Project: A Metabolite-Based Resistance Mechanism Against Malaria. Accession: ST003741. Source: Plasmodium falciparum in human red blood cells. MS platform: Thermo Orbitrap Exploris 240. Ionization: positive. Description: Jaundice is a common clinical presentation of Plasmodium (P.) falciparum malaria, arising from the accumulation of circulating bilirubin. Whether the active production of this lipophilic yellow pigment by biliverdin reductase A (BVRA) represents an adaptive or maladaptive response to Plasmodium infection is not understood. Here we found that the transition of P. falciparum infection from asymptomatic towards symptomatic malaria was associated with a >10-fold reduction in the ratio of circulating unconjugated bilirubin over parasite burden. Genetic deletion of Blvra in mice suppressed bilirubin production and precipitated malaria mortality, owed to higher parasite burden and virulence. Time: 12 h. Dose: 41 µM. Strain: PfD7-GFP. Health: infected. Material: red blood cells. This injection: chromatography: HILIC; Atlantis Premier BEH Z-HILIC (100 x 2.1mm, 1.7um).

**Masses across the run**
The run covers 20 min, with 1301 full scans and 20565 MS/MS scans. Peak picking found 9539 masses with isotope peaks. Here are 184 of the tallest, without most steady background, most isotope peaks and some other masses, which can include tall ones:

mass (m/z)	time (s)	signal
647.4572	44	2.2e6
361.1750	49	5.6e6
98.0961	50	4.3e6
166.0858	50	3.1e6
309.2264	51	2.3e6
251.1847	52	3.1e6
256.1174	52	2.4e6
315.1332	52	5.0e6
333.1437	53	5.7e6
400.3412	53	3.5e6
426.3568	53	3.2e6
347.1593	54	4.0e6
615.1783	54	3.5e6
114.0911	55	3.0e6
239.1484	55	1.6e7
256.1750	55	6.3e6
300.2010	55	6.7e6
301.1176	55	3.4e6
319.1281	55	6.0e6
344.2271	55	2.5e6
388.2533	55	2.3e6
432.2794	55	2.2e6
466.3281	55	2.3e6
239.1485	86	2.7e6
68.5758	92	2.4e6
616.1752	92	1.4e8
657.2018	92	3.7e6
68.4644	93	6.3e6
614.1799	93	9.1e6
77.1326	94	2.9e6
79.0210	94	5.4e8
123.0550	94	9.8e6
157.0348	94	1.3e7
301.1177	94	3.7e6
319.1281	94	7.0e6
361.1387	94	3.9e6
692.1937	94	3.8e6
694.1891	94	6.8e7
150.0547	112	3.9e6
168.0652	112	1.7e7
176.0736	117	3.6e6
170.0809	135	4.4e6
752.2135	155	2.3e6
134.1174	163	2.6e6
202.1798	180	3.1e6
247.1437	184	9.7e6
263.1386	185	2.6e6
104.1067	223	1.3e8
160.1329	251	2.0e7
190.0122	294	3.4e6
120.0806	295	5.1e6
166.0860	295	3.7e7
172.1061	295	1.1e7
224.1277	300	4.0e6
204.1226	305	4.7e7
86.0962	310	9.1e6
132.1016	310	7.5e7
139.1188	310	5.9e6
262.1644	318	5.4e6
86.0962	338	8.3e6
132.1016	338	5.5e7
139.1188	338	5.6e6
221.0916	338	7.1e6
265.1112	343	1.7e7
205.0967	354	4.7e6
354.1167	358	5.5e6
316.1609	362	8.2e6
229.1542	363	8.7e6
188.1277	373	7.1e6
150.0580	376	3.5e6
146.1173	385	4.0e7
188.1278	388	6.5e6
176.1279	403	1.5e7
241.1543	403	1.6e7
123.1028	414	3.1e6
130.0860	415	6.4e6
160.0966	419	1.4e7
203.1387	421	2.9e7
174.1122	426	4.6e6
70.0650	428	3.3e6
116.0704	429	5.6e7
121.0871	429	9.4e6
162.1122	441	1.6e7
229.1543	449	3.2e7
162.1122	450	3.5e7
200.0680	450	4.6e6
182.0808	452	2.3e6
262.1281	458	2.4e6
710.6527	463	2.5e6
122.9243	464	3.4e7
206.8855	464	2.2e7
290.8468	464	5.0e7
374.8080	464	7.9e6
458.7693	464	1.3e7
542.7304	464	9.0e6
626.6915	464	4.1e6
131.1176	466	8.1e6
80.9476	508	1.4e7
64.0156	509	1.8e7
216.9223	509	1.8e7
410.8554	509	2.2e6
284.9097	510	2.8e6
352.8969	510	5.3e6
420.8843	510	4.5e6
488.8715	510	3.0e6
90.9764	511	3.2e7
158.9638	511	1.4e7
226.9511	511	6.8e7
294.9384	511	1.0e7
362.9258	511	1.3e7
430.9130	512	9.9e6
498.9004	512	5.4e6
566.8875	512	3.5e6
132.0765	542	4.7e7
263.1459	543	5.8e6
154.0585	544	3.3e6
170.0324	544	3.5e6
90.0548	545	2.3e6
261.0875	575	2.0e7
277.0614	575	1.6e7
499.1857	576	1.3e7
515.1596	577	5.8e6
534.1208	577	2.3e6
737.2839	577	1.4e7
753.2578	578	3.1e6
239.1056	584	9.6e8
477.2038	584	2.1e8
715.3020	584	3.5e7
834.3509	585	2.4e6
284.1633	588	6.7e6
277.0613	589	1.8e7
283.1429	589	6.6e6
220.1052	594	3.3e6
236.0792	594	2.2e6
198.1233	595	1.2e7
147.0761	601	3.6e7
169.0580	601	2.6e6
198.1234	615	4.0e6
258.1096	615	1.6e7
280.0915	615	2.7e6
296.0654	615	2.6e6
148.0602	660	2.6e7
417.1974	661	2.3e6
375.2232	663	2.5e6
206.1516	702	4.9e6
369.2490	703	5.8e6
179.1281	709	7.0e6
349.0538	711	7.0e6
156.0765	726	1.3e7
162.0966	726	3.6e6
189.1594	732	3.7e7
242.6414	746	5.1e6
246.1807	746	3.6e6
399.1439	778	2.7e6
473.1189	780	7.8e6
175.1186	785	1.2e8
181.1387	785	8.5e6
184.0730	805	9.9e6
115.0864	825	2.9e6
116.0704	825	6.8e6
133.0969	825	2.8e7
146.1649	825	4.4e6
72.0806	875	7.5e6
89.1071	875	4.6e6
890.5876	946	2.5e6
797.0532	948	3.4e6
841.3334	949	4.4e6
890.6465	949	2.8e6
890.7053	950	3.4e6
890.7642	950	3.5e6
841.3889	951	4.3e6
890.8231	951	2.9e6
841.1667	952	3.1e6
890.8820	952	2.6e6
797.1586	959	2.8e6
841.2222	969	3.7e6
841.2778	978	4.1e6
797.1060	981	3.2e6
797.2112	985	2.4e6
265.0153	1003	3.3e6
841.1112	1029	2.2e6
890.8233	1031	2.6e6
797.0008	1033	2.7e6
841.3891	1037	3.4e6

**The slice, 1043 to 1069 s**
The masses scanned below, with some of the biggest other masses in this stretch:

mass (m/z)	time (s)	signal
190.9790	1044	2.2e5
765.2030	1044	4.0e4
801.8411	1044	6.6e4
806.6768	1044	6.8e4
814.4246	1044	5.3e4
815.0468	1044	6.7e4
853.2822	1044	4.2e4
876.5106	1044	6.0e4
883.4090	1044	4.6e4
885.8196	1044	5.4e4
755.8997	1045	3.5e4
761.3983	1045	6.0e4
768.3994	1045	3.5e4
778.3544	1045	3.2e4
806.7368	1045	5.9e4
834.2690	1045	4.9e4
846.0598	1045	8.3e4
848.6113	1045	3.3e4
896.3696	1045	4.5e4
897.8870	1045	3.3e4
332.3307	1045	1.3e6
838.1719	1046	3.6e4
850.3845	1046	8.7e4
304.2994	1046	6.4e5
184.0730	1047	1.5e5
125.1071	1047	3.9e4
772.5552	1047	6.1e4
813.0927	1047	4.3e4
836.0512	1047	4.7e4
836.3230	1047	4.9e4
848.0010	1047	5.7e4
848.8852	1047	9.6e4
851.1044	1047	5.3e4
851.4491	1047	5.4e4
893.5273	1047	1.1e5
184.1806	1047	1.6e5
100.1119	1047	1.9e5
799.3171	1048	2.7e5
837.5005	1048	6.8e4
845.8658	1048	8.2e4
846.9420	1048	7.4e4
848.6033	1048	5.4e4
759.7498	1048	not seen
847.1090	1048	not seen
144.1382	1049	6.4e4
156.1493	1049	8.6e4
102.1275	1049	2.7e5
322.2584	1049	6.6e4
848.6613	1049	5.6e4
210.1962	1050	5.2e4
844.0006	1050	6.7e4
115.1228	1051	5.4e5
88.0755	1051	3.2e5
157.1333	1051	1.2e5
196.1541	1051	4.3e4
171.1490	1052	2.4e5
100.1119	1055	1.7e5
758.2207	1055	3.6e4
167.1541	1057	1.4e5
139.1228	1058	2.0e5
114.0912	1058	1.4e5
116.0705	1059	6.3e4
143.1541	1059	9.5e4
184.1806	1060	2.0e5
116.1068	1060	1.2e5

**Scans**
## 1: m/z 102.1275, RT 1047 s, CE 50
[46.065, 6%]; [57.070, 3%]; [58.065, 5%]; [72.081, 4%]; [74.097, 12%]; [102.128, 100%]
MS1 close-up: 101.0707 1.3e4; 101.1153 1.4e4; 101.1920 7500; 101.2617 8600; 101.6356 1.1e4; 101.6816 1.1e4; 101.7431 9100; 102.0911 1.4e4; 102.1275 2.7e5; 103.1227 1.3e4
Composition C6H16N+; not identified further. (p = 1.00). Likely class: Organonitrogen compounds.
Peak assignments:
- m/z 102.128 C6H16N+ (precursor)
- m/z 74.097 C4H12N+ (loss of C2H4)
- m/z 72.081 C4H10N+ (loss of C2H6)
- m/z 58.065 C3H8N+ (loss of C3H8)
- m/z 57.070 C4H9+ (loss of C2H7N)
- m/z 46.065 C2H8N+ (loss of C4H8)

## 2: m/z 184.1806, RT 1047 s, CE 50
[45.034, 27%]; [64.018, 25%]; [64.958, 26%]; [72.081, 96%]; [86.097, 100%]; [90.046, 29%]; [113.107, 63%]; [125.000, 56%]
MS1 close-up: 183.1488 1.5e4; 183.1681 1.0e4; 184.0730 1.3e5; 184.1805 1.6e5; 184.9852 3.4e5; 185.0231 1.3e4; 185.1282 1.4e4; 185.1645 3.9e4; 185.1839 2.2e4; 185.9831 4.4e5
Composition C10H22N3+; not identified further. (p = 0.99).
Peak assignments:
- m/z 113.107 C6H13N2+ (loss of C4H9N)
- m/z 90.046 C7H6+•
- m/z 86.097 C5H12N+ (loss of C5H10N2)
- m/z 72.081 C4H10N+
- m/z 64.018 C4H2N+

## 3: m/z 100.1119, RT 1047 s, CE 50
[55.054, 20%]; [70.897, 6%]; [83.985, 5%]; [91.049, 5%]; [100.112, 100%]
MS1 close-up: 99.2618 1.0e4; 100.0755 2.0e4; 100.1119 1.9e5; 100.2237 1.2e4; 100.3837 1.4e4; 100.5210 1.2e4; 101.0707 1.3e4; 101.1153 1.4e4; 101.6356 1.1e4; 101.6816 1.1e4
Composition C6H14N+; not identified further. (p = 1.00).
Peak assignments:
- m/z 100.112 C6H14N+ (precursor)
- m/z 55.054 C4H7+ (loss of C2H7N)

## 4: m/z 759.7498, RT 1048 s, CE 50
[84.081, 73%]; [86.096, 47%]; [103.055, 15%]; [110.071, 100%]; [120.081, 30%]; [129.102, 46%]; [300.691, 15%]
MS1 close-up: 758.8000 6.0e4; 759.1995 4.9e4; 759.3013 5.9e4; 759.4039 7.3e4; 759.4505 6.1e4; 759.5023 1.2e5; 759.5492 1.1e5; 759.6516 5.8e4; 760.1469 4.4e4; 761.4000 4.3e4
Fragments with one fitting formula: 129.102 C6H13N2O+, 120.081 C8H10N+, 110.071 C5H8N3+, 86.096 C5H12N+, 84.081 C5H10N+. Possible markers: 120.081 (phenylalanine immonium), 110.071 (histidine immonium), 86.096 (leucine or isoleucine immonium). No confident formula. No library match.

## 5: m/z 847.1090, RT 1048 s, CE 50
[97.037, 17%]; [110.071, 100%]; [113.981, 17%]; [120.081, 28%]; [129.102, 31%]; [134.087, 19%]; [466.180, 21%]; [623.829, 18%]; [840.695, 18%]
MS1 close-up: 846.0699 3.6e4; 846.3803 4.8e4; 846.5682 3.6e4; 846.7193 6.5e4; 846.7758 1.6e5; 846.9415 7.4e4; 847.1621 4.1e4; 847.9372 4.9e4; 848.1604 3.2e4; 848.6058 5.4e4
Fragments with one fitting formula: 129.102 C6H13N2O+, 120.081 C8H10N+, 110.071 C5H8N3+. Possible markers: 120.081 (phenylalanine immonium), 110.071 (histidine immonium). No confident formula. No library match.

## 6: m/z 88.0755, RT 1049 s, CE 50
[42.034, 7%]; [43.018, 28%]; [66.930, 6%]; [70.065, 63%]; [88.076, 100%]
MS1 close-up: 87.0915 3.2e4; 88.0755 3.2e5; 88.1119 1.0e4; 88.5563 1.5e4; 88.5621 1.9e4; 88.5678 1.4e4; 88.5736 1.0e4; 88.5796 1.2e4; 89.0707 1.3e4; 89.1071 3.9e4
Likely formula C4H9NO ([M+H]+, ion C4H10NO+). (p = 0.92).
Peak assignments:
- m/z 88.076 C4H10NO+ (precursor)
- m/z 70.065 C4H8N+ (loss of H2O)
- m/z 43.018 C2H3O+ (loss of C2H7N)
- m/z 42.034 C2H4N+ (loss of C2H6O)
Ranked candidates for C4H9NO [M+H]+:
- Dimethylacetamide, CC(=O)N(C)C, p=15%
- N-ethylacetamide, CCNC(C)=O, p=6%
- 2-(1-Aziridinyl)ethanol, OCCN1CC1, p=4%
- something else, p=75%

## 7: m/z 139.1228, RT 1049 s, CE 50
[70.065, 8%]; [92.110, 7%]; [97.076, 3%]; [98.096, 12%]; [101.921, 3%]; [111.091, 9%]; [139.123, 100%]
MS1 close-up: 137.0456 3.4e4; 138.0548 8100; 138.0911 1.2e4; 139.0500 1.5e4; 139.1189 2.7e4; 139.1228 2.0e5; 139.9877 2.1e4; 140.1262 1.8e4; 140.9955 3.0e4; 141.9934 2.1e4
Composition C8H15N2+; not identified further. (p = 1.00).
Peak assignments:
- m/z 139.123 C8H15N2+ (precursor)
- m/z 111.091 C6H11N2+ (loss of C2H4)
- m/z 98.096 C6H12N+ (loss of C2H3N)
- m/z 97.076 C5H9N2+ (loss of C3H6)
- m/z 70.065 C4H8N+ (loss of C4H7N)

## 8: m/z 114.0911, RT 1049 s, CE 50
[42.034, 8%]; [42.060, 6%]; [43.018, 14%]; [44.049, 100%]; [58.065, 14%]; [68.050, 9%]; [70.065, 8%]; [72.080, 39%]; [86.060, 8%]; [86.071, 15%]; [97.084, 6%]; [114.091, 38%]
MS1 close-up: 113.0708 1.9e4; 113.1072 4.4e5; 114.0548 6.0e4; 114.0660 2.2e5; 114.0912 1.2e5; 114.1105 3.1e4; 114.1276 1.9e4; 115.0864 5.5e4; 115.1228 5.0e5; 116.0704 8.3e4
Composition C6H12NO+; not identified further. (p = 0.97).
Peak assignments:
- m/z 114.091 C6H12NO+ (precursor)
- m/z 86.060 C4H8NO+ (loss of C2H4)
- m/z 72.080 C4H10N+ (loss of C2H2O)
- m/z 70.065 C4H8N+ (loss of C2H4O)
- m/z 68.050 C4H6N+ (loss of C2H6O)
- m/z 58.065 C3H8N+ (loss of C3H4O)
- m/z 44.049 C2H6N+ (loss of C4H6O)
- m/z 43.018 C2H3O+ (loss of C4H9N)
- m/z 42.034 C2H4N+ (loss of C4H8O)

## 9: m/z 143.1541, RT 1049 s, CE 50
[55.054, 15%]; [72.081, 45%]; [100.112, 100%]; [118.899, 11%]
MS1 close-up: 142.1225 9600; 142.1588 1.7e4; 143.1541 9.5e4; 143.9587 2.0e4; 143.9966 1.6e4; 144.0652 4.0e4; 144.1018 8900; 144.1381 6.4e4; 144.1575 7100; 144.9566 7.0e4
Composition C8H19N2+; not identified further. (p = 1.00).
Peak assignments:
- m/z 100.112 C6H14N+ (loss of C2H5N)
- m/z 72.081 C4H10N+ (loss of C4H9N)
- m/z 55.054 C4H7+ (loss of C4H12N2)

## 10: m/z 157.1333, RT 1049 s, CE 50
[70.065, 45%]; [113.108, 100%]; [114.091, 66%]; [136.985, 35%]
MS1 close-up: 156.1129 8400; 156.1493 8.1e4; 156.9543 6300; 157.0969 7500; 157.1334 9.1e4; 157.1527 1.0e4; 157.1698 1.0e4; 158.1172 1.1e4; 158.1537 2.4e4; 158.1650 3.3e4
Likely formula C8H16N2O ([M+H]+, ion C8H17N2O+). (p = 0.91).
Peak assignments:
- m/z 114.091 C6H12NO+ (loss of C2H5N)
- m/z 113.108 C6H13N2+ (loss of C2H4O)
- m/z 70.065 C4H8N+ (loss of C4H9NO)

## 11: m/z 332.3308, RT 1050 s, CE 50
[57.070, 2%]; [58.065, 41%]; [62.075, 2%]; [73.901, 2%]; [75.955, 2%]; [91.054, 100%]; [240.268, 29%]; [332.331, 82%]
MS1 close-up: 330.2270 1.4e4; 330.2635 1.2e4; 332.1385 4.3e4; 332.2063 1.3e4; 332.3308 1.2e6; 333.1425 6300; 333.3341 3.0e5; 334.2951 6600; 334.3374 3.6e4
Composition C23H42N+; not identified further. (p = 1.00). Likely class: Benzene and substituted derivatives.
Peak assignments:
- m/z 332.331 C23H42N+ (precursor)
- m/z 240.268 C16H34N+ (loss of C7H8)
- m/z 91.054 C7H7+
- m/z 58.065 C3H8N+

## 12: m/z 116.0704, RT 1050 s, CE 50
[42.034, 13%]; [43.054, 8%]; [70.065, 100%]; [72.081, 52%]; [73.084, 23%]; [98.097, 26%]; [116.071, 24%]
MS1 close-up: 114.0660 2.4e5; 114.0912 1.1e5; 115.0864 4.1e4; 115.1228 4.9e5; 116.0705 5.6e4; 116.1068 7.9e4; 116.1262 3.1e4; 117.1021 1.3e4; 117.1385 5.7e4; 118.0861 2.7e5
[M+H]+ of C5H9NO2: Proline, O=C(O)C1CCCN1. (p = 0.91). Likely class: Carboxylic acids and derivatives.
Peak assignments:
- m/z 116.071 C5H10NO2+ (precursor)
- m/z 72.081 C4H10N+ (loss of CO2)
- m/z 70.065 C4H8N+ pyrrolinium (proline/pyrrolidine immonium)
- m/z 43.054 C3H7+ (loss of C2H3NO2)
- m/z 42.034 C2H4N+ (loss of C3H6O2)
Ranked candidates for C5H9NO2 [M+H]+:
- Proline, O=C(O)C1CCCN1, p=91%
- something else, p=9%

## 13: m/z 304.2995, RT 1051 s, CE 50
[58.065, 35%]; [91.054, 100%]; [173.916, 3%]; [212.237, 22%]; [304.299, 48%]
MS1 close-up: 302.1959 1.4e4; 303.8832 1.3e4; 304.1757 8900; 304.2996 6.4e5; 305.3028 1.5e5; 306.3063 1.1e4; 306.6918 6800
Benzododecinium, CCCCCCCCCCCC[N+](C)(C)Cc1ccccc1 or a close isomer (C21H38N, [M]+). (p = 0.97). Likely class: Benzene and substituted derivatives.
Peak assignments:
- m/z 304.299 C21H38N+ (precursor)
- m/z 212.237 C14H30N+ (loss of C7H8)
- m/z 91.054 C7H7+
- m/z 58.065 C3H8N+

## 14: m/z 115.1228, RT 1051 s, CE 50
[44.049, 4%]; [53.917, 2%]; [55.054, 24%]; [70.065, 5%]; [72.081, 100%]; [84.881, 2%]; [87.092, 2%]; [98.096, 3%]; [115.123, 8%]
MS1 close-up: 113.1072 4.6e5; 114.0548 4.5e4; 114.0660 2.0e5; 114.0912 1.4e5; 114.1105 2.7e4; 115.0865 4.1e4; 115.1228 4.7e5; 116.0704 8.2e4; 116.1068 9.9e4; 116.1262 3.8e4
Likely formula C6H14N2 ([M+H]+, ion C6H15N2+). (p = 0.74).
Peak assignments:
- m/z 115.123 C6H15N2+ (precursor)
- m/z 72.081 C4H10N+ (loss of C2H5N)
- m/z 70.065 C4H8N+ (loss of C2H7N)
- m/z 55.054 C4H7+ (loss of C2H8N2)
Ranked candidates for C6H14N2 [M+H]+:
- 2,4,5-trimethylimidazolidine, CC1NC(C)C(C)N1, p=5%
- 2-methyl-1,3-diazepane, CC1NCCCCN1, p=4%
- N'-ethenylbutane-1,4-diamine, C=CNCCCCN, p=4%
- 2-(aziridin-1-yl)-2-methylpropan-1-amine, CC(C)(CN)N1CC1, p=3%
- something else, p=84%

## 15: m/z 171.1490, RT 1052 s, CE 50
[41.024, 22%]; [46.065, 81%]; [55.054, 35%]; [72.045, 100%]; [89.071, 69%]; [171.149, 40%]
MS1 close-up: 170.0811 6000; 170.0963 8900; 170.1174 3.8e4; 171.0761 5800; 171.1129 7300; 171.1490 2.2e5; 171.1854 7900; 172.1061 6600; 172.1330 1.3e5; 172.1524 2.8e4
[M+H]+ of C9H18N2O: 3-Cyclohexyl-1,1-dimethylurea, CN(C)C(=O)NC1CCCCC1. (p = 0.91). Likely class: Organic carbonic acids and derivatives.
Peak assignments:
- m/z 171.149 C9H19N2O+ (precursor)
- m/z 89.071 C3H9N2O+ (loss of C6H10)
- m/z 72.045 C3H6NO+ (loss of C6H13N)
- m/z 55.054 C4H7+
- m/z 46.065 C2H8N+
Ranked candidates for C9H18N2O [M+H]+:
- 3-Cyclohexyl-1,1-dimethylurea, CN(C)C(=O)NC1CCCCC1, p=91%
- something else, p=9%

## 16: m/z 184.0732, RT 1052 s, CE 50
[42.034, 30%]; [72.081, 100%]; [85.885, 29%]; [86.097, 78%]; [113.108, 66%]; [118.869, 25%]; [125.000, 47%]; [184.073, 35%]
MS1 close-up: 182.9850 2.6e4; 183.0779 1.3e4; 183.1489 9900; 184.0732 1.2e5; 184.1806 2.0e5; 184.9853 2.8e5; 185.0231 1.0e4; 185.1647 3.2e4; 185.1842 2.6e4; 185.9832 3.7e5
Composition C5H15NO4P+; not identified further. (p = 1.00). Likely class: Organic phosphoric acids and derivatives.
Peak assignments:
- m/z 184.073 C5H15NO4P+ (precursor)
- m/z 125.000 C2H6O4P+ (loss of C3H9N)
- m/z 86.097 C5H12N+ (loss of H3PO4)
- m/z 72.081 C4H10N+
- m/z 42.034 C2H4N+

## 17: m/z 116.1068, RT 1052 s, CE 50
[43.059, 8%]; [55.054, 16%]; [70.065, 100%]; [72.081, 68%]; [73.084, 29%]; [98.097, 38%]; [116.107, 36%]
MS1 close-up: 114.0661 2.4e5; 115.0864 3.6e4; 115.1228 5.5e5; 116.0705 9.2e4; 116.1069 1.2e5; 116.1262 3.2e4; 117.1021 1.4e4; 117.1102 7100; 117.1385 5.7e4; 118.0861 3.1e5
Composition C6H14NO+; not identified further. (p = 1.00).
Peak assignments:
- m/z 116.107 C6H14NO+ (precursor)
- m/z 98.097 C6H12N+ (loss of H2O)
- m/z 72.081 C4H10N+ (loss of C2H4O)
- m/z 70.065 C4H8N+ (loss of C2H6O)
- m/z 55.054 C4H7+ (loss of C2H7NO)

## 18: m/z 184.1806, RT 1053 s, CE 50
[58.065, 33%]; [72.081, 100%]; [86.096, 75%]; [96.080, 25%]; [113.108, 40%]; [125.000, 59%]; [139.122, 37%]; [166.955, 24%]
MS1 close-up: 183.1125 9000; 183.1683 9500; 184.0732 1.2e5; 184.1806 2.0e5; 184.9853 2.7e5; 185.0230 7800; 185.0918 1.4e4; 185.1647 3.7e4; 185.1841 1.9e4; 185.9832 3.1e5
Composition C10H22N3+; not identified further. (p = 0.99).
Peak assignments:
- m/z 139.122 C8H15N2+ (loss of C2H7N)
- m/z 113.108 C6H13N2+ (loss of C4H9N)
- m/z 96.080 C6H10N+ (loss of C4H12N2)
- m/z 86.096 C5H12N+ (loss of C5H10N2)
- m/z 72.081 C4H10N+
- m/z 58.065 C3H8N+

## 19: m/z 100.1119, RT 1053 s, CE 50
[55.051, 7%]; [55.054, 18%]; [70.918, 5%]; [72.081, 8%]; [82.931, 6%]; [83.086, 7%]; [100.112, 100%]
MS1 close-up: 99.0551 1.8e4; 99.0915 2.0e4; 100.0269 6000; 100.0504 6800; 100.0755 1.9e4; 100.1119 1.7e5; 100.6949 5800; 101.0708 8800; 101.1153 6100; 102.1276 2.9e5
Composition C6H14N+; not identified further. (p = 0.99).
Peak assignments:
- m/z 100.112 C6H14N+ (precursor)
- m/z 83.086 C6H11+ (loss of NH3)
- m/z 72.081 C4H10N+ (loss of C2H4)
- m/z 55.054 C4H7+ (loss of C2H7N)
Ranked candidates for C6H13N [M+H]+:
- 2-ethyl-3-methylazetidine, CCC1NCC1C, p=10%
- CC1CCCCN1, p=9%
- 2-methylpent-3-en-1-amine, CC=CC(C)CN, p=7%
- 3-methylpent-3-en-2-amine, CC=C(C)C(C)N, p=7%
- something else, p=67%

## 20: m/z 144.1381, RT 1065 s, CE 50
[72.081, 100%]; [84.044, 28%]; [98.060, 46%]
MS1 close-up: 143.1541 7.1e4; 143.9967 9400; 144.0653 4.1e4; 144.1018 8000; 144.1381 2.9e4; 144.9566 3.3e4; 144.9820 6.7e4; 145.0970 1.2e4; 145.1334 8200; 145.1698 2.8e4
Likely formula C8H17NO ([M+H]+, ion C8H18NO+). (p = 0.84) The spectrum may be mixed.
Peak assignments:
- m/z 72.081 C4H10N+ (loss of C4H8O)

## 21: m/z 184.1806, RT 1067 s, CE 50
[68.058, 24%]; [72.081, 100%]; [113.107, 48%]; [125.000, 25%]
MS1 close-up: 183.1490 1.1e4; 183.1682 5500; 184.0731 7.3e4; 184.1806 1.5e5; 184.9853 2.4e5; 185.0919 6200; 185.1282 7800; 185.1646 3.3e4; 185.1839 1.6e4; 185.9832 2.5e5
Likely formula C10H21N3 ([M+H]+, ion C10H22N3+). (p = 0.76).
Peak assignments:
- m/z 113.107 C6H13N2+ (loss of C4H9N)
- m/z 72.081 C4H10N+

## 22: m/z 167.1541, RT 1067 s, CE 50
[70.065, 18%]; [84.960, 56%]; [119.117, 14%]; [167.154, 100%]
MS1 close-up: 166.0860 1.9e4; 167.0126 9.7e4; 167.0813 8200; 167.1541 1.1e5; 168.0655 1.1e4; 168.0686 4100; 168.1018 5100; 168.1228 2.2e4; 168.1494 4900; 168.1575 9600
Ion formula probably C10H19N2+. This scan alone may not settle the call. The spectrum may be mixed.

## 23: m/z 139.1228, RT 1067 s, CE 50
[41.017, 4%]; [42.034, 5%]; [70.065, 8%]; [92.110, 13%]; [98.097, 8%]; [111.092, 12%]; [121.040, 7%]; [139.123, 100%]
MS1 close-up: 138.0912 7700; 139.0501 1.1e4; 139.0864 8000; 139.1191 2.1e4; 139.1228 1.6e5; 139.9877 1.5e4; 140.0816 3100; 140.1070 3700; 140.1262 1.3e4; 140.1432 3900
Composition C8H15N2+; not identified further. (p = 0.99).
Peak assignments:
- m/z 139.123 C8H15N2+ (precursor)
- m/z 111.092 C6H11N2+ (loss of C2H4)
- m/z 98.097 C6H12N+ (loss of C2H3N)
- m/z 70.065 C4H8N+ (loss of C4H7N)
- m/z 42.034 C2H4N+ (loss of C6H11N)

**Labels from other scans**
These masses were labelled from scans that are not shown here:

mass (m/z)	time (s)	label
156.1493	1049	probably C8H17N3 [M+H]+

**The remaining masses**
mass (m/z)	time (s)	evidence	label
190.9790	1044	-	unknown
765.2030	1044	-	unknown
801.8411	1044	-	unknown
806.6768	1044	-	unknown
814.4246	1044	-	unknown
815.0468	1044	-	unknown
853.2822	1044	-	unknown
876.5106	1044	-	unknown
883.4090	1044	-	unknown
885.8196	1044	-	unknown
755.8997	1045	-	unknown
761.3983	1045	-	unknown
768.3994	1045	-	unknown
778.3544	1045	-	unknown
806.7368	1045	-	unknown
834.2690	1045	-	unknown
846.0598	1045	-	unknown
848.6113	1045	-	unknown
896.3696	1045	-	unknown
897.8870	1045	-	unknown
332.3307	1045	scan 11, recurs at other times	C23H42N+ (perhaps background, or a peak's tail)
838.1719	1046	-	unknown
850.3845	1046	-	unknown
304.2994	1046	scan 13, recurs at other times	Benzododecinium or an isomer, C21H38N [M]+, usually a lab contaminant (perhaps background, or a peak's tail)
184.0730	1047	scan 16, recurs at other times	C5H15NO4P+ (perhaps background, or a peak's tail)
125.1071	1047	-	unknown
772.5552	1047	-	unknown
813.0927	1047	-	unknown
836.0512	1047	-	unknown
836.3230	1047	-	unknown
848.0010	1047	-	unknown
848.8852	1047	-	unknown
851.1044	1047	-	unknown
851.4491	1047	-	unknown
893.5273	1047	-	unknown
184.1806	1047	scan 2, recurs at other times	C10H22N3+ (perhaps background, or a peak's tail)
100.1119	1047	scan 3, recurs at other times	C6H14N+ (perhaps background, or a peak's tail)
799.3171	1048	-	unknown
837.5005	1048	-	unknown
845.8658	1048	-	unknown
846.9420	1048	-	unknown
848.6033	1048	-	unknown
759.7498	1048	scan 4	unknown
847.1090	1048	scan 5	unknown
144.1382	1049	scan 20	probably C8H17NO [M+H]+ (the spectrum may be mixed)
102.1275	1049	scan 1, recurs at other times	C6H16N+ (perhaps background, or a peak's tail)
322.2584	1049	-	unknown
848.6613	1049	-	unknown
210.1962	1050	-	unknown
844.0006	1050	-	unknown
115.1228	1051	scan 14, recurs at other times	probably C6H14N2 [M+H]+ (perhaps background, or a peak's tail)
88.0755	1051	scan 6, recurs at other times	probably C4H9NO [M+H]+ (perhaps background, or a peak's tail)
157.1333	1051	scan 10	probably C8H16N2O [M+H]+
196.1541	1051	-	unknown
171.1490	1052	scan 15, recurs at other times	3-Cyclohexyl-1,1-dimethylurea, C9H18N2O [M+H]+ (perhaps background, or a peak's tail)
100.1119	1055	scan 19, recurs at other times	C6H14N+ (perhaps background, or a peak's tail)
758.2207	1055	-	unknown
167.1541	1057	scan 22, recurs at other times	tentatively C10H19N2+ (the spectrum may be mixed) (perhaps background, or a peak's tail)
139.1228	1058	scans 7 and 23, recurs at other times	C8H15N2+ (perhaps background, or a peak's tail)
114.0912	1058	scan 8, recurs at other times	C6H12NO+ (perhaps background, or a peak's tail)
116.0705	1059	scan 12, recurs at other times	Proline, C5H9NO2 [M+H]+ (perhaps background, or a peak's tail)
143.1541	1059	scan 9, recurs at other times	C8H19N2+ (perhaps background, or a peak's tail)
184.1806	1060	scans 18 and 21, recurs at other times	probably C10H21N3 [M+H]+ (perhaps background, or a peak's tail)
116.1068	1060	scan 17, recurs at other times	C6H14NO+ (perhaps background, or a peak's tail)